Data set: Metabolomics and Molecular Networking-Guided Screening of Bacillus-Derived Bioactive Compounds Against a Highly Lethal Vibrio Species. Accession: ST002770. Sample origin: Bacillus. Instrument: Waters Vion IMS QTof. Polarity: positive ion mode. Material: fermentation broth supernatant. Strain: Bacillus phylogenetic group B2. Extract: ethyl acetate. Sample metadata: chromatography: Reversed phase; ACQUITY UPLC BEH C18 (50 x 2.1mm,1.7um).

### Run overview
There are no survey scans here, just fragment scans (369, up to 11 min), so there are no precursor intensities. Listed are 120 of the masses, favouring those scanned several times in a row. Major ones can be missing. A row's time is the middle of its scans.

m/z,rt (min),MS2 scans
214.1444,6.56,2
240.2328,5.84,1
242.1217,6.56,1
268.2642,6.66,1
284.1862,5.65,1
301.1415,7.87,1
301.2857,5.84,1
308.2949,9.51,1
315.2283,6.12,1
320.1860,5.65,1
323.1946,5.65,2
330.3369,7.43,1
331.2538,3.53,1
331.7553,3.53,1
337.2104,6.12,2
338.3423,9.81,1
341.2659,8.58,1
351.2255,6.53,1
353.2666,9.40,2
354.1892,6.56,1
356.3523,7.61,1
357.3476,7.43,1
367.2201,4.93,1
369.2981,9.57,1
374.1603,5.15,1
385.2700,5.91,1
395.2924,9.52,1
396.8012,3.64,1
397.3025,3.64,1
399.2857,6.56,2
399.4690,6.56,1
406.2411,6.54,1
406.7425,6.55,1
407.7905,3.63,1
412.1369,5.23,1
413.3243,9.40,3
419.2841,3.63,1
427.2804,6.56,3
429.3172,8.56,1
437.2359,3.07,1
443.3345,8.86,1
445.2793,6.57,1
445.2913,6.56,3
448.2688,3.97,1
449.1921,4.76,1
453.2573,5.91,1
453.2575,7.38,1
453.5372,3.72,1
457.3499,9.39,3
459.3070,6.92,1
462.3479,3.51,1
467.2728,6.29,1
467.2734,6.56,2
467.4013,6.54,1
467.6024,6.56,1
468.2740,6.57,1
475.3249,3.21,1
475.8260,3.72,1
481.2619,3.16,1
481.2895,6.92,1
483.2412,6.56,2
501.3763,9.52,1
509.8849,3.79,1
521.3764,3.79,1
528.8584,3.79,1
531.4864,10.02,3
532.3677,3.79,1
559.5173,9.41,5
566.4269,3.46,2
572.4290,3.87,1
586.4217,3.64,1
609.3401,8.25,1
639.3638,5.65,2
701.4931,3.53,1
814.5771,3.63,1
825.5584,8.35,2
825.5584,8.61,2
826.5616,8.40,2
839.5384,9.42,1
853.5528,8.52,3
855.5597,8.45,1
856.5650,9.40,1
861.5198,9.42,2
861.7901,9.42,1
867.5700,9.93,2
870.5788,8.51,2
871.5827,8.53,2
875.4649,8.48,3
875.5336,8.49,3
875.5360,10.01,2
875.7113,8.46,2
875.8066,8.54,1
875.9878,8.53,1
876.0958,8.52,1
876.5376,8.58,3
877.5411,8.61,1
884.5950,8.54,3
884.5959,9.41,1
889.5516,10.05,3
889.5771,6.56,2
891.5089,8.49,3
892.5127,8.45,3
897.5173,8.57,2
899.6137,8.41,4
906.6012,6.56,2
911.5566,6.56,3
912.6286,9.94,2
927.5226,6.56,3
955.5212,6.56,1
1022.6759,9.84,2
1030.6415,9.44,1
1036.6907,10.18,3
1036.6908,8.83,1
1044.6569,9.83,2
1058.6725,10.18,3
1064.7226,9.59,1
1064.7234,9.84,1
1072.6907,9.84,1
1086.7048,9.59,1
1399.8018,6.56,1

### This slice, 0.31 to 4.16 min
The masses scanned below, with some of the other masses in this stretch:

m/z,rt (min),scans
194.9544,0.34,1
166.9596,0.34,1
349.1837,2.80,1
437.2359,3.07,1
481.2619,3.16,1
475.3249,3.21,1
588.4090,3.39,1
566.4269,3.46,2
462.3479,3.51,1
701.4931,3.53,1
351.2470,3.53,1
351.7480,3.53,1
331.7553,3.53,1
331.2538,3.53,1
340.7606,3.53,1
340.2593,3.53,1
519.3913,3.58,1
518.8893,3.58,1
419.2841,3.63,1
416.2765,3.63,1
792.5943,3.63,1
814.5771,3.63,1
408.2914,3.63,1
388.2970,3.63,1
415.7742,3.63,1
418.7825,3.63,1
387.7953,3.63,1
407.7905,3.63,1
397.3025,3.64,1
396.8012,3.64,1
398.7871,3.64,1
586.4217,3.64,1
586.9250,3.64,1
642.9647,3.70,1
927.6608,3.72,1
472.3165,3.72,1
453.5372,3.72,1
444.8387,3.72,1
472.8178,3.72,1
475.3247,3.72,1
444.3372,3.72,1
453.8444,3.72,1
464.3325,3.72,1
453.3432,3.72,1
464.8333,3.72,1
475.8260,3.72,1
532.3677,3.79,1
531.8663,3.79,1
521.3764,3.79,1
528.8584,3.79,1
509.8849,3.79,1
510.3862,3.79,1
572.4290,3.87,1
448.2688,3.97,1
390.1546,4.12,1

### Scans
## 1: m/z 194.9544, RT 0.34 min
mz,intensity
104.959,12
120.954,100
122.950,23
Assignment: Likely inorganic or metal-containing ion.

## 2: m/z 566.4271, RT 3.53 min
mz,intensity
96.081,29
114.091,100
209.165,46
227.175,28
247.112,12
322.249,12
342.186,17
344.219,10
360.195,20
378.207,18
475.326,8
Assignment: Ion C30H56N5O5+, likely [M+H]+ of C30H55N5O5; structure open. This scan alone may not settle the call.
Chance of each structure for C30H55N5O5 [M+H]+: O=C1CCCCCNC(=O)CCCCCNC(=O)CCCCCNC(=O)CCCCCNC(=O)CCCCCN1, p=0.39; not listed, p=0.61
Annotated peaks: 96.081 = C6H10N+; 114.091 = C6H12NO+; 209.165 = C12H21N2O+; 227.175 = C12H23N2O2+; 247.112 = C18H15O+; 322.249 = C18H32N3O2+; 344.219 = C16H30N3O5+

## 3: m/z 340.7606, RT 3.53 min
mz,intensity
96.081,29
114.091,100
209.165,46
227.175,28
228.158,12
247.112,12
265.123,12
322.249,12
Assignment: By mass alone: 114.091 C6H12NO+, 96.081 C6H10N+.

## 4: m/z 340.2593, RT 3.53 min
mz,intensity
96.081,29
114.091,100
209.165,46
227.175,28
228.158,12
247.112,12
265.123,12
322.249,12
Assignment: [M+H]+ of C18H33N3O3; best candidate, uncertain: O=C1CCCCCNC(=O)CCCCCNC(=O)CCCCCN1.
Chance of each structure: O=C1CCCCCNC(=O)CCCCCNC(=O)CCCCCN1 as [M+H]+, p=0.69; 6-[6-(6-aminohexanoylamino)hexanoylamino]hexanoic acid, NCCCCCC(=O)NCCCCCC(=O)NCCCCCC(=O)O as [M+H-H2O]+, p=0.05; not listed, p=0.26
Annotated peaks: 96.081 = C6H10N+; 114.091 = C6H12NO+; 209.165 = C12H21N2O+; 227.175 = C12H23N2O2+; 322.249 = C18H32N3O2+ (H2O lost)

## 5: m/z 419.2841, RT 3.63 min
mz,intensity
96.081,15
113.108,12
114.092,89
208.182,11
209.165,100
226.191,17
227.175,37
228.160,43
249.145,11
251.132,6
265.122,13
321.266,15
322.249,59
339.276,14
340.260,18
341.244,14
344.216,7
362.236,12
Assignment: By mass alone: 114.092 C6H12NO+, 113.108 C6H13N2+, 96.081 C6H10N+.

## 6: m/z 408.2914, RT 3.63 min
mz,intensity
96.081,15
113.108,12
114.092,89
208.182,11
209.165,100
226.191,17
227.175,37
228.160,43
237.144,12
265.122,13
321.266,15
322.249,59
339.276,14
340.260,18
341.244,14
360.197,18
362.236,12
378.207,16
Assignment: By mass alone: 114.092 C6H12NO+, 113.108 C6H13N2+, 96.081 C6H10N+.

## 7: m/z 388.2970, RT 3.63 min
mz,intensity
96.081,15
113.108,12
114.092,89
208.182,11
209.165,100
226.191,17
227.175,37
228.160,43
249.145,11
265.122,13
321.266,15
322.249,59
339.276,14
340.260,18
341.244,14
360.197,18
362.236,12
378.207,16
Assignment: By mass alone: 114.092 C6H12NO+, 113.108 C6H13N2+, 96.081 C6H10N+.

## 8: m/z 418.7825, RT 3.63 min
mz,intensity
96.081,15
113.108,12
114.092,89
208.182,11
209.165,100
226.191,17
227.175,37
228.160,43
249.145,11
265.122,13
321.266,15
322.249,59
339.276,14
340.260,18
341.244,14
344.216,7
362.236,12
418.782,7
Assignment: By mass alone: 114.092 C6H12NO+, 113.108 C6H13N2+, 96.081 C6H10N+.

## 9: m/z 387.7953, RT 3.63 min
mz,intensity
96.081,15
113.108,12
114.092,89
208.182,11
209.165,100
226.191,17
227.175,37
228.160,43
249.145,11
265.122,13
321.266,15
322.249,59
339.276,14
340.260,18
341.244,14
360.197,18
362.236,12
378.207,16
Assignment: By mass alone: 114.092 C6H12NO+, 113.108 C6H13N2+, 96.081 C6H10N+.

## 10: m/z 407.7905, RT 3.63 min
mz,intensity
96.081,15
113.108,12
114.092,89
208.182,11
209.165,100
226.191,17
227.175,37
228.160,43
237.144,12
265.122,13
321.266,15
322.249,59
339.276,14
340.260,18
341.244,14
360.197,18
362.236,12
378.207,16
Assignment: By mass alone: 114.092 C6H12NO+, 113.108 C6H13N2+, 96.081 C6H10N+.

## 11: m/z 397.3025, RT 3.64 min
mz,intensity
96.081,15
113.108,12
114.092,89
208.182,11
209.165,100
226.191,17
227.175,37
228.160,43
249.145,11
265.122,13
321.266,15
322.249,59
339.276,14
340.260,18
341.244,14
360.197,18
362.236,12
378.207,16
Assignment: By mass alone: 114.092 C6H12NO+, 113.108 C6H13N2+, 96.081 C6H10N+.

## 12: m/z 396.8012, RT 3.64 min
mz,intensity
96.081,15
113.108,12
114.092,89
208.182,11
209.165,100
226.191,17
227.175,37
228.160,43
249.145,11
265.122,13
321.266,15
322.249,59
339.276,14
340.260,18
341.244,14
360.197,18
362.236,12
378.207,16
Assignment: By mass alone: 114.092 C6H12NO+, 113.108 C6H13N2+, 96.081 C6H10N+.

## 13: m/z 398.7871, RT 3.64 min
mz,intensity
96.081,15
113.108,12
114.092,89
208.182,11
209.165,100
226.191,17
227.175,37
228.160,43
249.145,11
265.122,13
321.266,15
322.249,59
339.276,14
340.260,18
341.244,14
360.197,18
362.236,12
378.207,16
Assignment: By mass alone: 114.092 C6H12NO+, 113.108 C6H13N2+, 96.081 C6H10N+.

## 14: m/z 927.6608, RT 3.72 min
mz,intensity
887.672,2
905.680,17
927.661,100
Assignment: Ion formula C48H88N8NaO8+; adduct and structure open. This ion alone may not settle the call.

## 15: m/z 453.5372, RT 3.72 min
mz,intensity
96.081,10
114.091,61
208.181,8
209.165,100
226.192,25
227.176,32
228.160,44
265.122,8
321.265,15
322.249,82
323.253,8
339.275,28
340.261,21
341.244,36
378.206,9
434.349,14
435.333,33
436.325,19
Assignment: By mass alone: 114.091 C6H12NO+, 96.081 C6H10N+.

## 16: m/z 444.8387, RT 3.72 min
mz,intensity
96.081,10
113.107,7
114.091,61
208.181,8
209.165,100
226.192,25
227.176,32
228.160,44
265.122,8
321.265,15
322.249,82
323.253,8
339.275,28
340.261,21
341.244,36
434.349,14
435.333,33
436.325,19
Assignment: By mass alone: 114.091 C6H12NO+, 113.107 C6H13N2+, 96.081 C6H10N+.

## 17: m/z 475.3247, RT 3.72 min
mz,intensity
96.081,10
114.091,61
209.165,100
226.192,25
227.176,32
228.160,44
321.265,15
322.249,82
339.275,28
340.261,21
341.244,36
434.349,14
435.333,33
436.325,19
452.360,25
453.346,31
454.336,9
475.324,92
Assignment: Likely O=C1CCCCCNC(=O)CCCCCNC(=O)CCCCCNC(=O)CCCCCN1 (C24H44N4O4, [M+Na]+). Class: Lactams. This ion alone may not settle the call.
Annotated peaks: 96.081 = C6H10N+; 114.091 = C6H12NO+; 209.165 = C12H21N2O+; 226.192 = C12H24N3O+; 228.160 = C12H22NO3+; 321.265 = C18H33N4O+; 475.324 = precursor

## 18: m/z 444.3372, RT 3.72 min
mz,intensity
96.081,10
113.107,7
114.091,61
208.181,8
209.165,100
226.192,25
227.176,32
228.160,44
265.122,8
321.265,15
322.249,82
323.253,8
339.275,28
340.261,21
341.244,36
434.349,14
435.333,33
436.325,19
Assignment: By mass alone: 114.091 C6H12NO+, 113.107 C6H13N2+, 96.081 C6H10N+.

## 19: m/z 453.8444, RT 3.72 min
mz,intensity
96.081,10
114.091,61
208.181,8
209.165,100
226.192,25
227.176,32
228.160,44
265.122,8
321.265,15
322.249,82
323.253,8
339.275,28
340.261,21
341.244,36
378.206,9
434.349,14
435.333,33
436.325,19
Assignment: By mass alone: 114.091 C6H12NO+, 96.081 C6H10N+.

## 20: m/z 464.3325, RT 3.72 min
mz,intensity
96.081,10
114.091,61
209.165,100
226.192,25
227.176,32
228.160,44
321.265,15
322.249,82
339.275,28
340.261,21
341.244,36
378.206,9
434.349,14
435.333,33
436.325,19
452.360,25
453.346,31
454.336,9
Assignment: By mass alone: 114.091 C6H12NO+, 96.081 C6H10N+.

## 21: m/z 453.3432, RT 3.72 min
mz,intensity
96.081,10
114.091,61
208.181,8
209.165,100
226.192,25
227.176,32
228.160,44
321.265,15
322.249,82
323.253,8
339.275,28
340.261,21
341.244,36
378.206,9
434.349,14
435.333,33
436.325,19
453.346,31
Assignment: Comes out with scan 17, and the two masses fit one molecule, C24H44N4O4, as [M+Na]+ there and [M+H]+ here. So this ion is probably C24H45N4O4+.
Annotated peaks: 96.081 = C6H10N+; 114.091 = C6H12NO+; 208.181 = C12H22N3+; 209.165 = C12H21N2O+; 226.192 = C12H24N3O+; 227.176 = C12H23N2O2+; 228.160 = C12H22NO3+; 321.265 = C18H33N4O+; 322.249 = C18H32N3O2+; 339.275 = C18H35N4O2+; 341.244 = C18H33N2O4+; 435.333 = C24H43N4O3+ (H2O lost); 453.346 = precursor

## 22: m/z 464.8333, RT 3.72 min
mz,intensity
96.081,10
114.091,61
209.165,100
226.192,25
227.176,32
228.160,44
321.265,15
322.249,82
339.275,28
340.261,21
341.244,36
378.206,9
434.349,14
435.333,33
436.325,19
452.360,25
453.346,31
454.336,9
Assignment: By mass alone: 114.091 C6H12NO+, 96.081 C6H10N+.

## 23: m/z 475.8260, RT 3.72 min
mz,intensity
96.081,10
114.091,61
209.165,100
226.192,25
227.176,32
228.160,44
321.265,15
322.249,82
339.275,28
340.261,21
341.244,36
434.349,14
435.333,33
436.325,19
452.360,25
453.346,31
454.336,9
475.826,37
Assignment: By mass alone: 114.091 C6H12NO+, 96.081 C6H10N+.

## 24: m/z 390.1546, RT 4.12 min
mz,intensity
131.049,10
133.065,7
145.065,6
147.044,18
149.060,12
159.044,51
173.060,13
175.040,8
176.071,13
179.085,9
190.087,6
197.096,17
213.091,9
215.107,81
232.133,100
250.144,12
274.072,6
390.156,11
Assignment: Tentatively AI-77-F, CC(C)CC(NC(=O)C(O)C1C=CC(=O)O1)C1Cc2cccc(O)c2C(=O)O1 or a related isomer (C20H23NO7, [M+H]+).
Chance of each structure for C20H23NO7 [M+H]+: AI-77-F, CC(C)CC(NC(=O)C(O)C1C=CC(=O)O1)C1Cc2cccc(O)c2C(=O)O1, p=0.27; not listed, p=0.73
Annotated peaks: 131.049 = C9H7O+; 133.065 = C9H9O+; 145.065 = C10H9O+; 147.044 = C9H7O2+; 149.060 = C9H9O2+; 159.044 = C10H7O2+; 173.060 = C11H9O2+; 175.040 = C10H7O3+; 176.071 = C10H10NO2+; 179.085 = C14H11+; 190.087 = C11H12NO2+; 197.096 = C14H13O+; 213.091 = C14H13O2+; 215.107 = C14H15O2+; 232.133 = C14H18NO2+; 250.144 = C14H20NO3+; 274.072 = C14H12NO5+; 390.156 = precursor

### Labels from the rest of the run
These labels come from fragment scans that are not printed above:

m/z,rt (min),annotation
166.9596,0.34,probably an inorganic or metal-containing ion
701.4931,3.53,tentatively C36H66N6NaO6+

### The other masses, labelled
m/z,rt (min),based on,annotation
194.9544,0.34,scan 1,probably an inorganic or metal-containing ion
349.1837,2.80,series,"likely a PEG-type polymer or detergent, one of a series with steps of C2H4O"
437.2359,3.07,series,"likely a PEG-type polymer or detergent, one of a series with steps of C2H4O"
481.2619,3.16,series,"likely a PEG-type polymer or detergent, one of a series with steps of C2H4O"
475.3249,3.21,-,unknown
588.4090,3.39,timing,probably [M+Na]+ of the molecule that gives 566.4269 (C30H55N5O5)
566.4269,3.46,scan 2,probably C30H55N5O5 [M+H]+
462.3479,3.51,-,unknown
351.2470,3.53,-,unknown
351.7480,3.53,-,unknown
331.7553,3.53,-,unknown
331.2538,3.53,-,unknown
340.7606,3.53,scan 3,unknown
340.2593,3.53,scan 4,"tentatively O=C1CCCCCNC(=O)CCCCCNC(=O)CCCCCN1, C18H33N3O3 [M+H]+, usually a lab contaminant"
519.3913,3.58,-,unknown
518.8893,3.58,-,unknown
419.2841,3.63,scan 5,unknown
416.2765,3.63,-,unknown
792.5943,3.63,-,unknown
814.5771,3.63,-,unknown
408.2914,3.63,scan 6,unknown
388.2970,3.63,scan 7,unknown
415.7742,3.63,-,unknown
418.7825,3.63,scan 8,unknown
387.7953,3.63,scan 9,unknown
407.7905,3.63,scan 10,unknown
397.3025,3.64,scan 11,unknown
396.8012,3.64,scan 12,unknown
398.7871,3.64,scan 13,unknown
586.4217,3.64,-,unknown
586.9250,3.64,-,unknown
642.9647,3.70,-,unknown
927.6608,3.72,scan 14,probably C48H88N8NaO8+
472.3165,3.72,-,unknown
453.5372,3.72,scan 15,unknown
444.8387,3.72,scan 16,unknown
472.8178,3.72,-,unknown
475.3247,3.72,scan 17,"likely O=C1CCCCCNC(=O)CCCCCNC(=O)CCCCCNC(=O)CCCCCN1, C24H44N4O4 [M+Na]+, usually a lab contaminant"
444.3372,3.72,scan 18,unknown
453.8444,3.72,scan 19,unknown
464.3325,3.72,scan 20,unknown
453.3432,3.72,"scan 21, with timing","probably [M+H]+ of the molecule that gives 475.3247 (likely O=C1CCCCCNC(=O)CCCCCNC(=O)CCCCCNC(=O)CCCCCN1), usually a lab contaminant"
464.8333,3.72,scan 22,unknown
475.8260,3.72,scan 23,unknown
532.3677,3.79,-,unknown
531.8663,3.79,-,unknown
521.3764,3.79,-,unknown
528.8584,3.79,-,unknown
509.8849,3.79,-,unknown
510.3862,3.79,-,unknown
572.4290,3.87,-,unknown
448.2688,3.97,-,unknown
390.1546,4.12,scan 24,"tentatively AI-77-F or an isomer, C20H23NO7 [M+H]+"

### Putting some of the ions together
- At 3.46 min, 2 masses probably come from one molecule, C30H55N5O5: 566.4269 [M+H]+ and 588.4090 [M+Na]+.
- At 3.72 min, 2 masses probably come from one molecule, likely O=C1CCCCCNC(=O)CCCCCNC(=O)CCCCCNC(=O)CCCCCN1 (C24H44N4O4), usually a lab contaminant: 475.3247 [M+Na]+ and 453.3432 [M+H]+.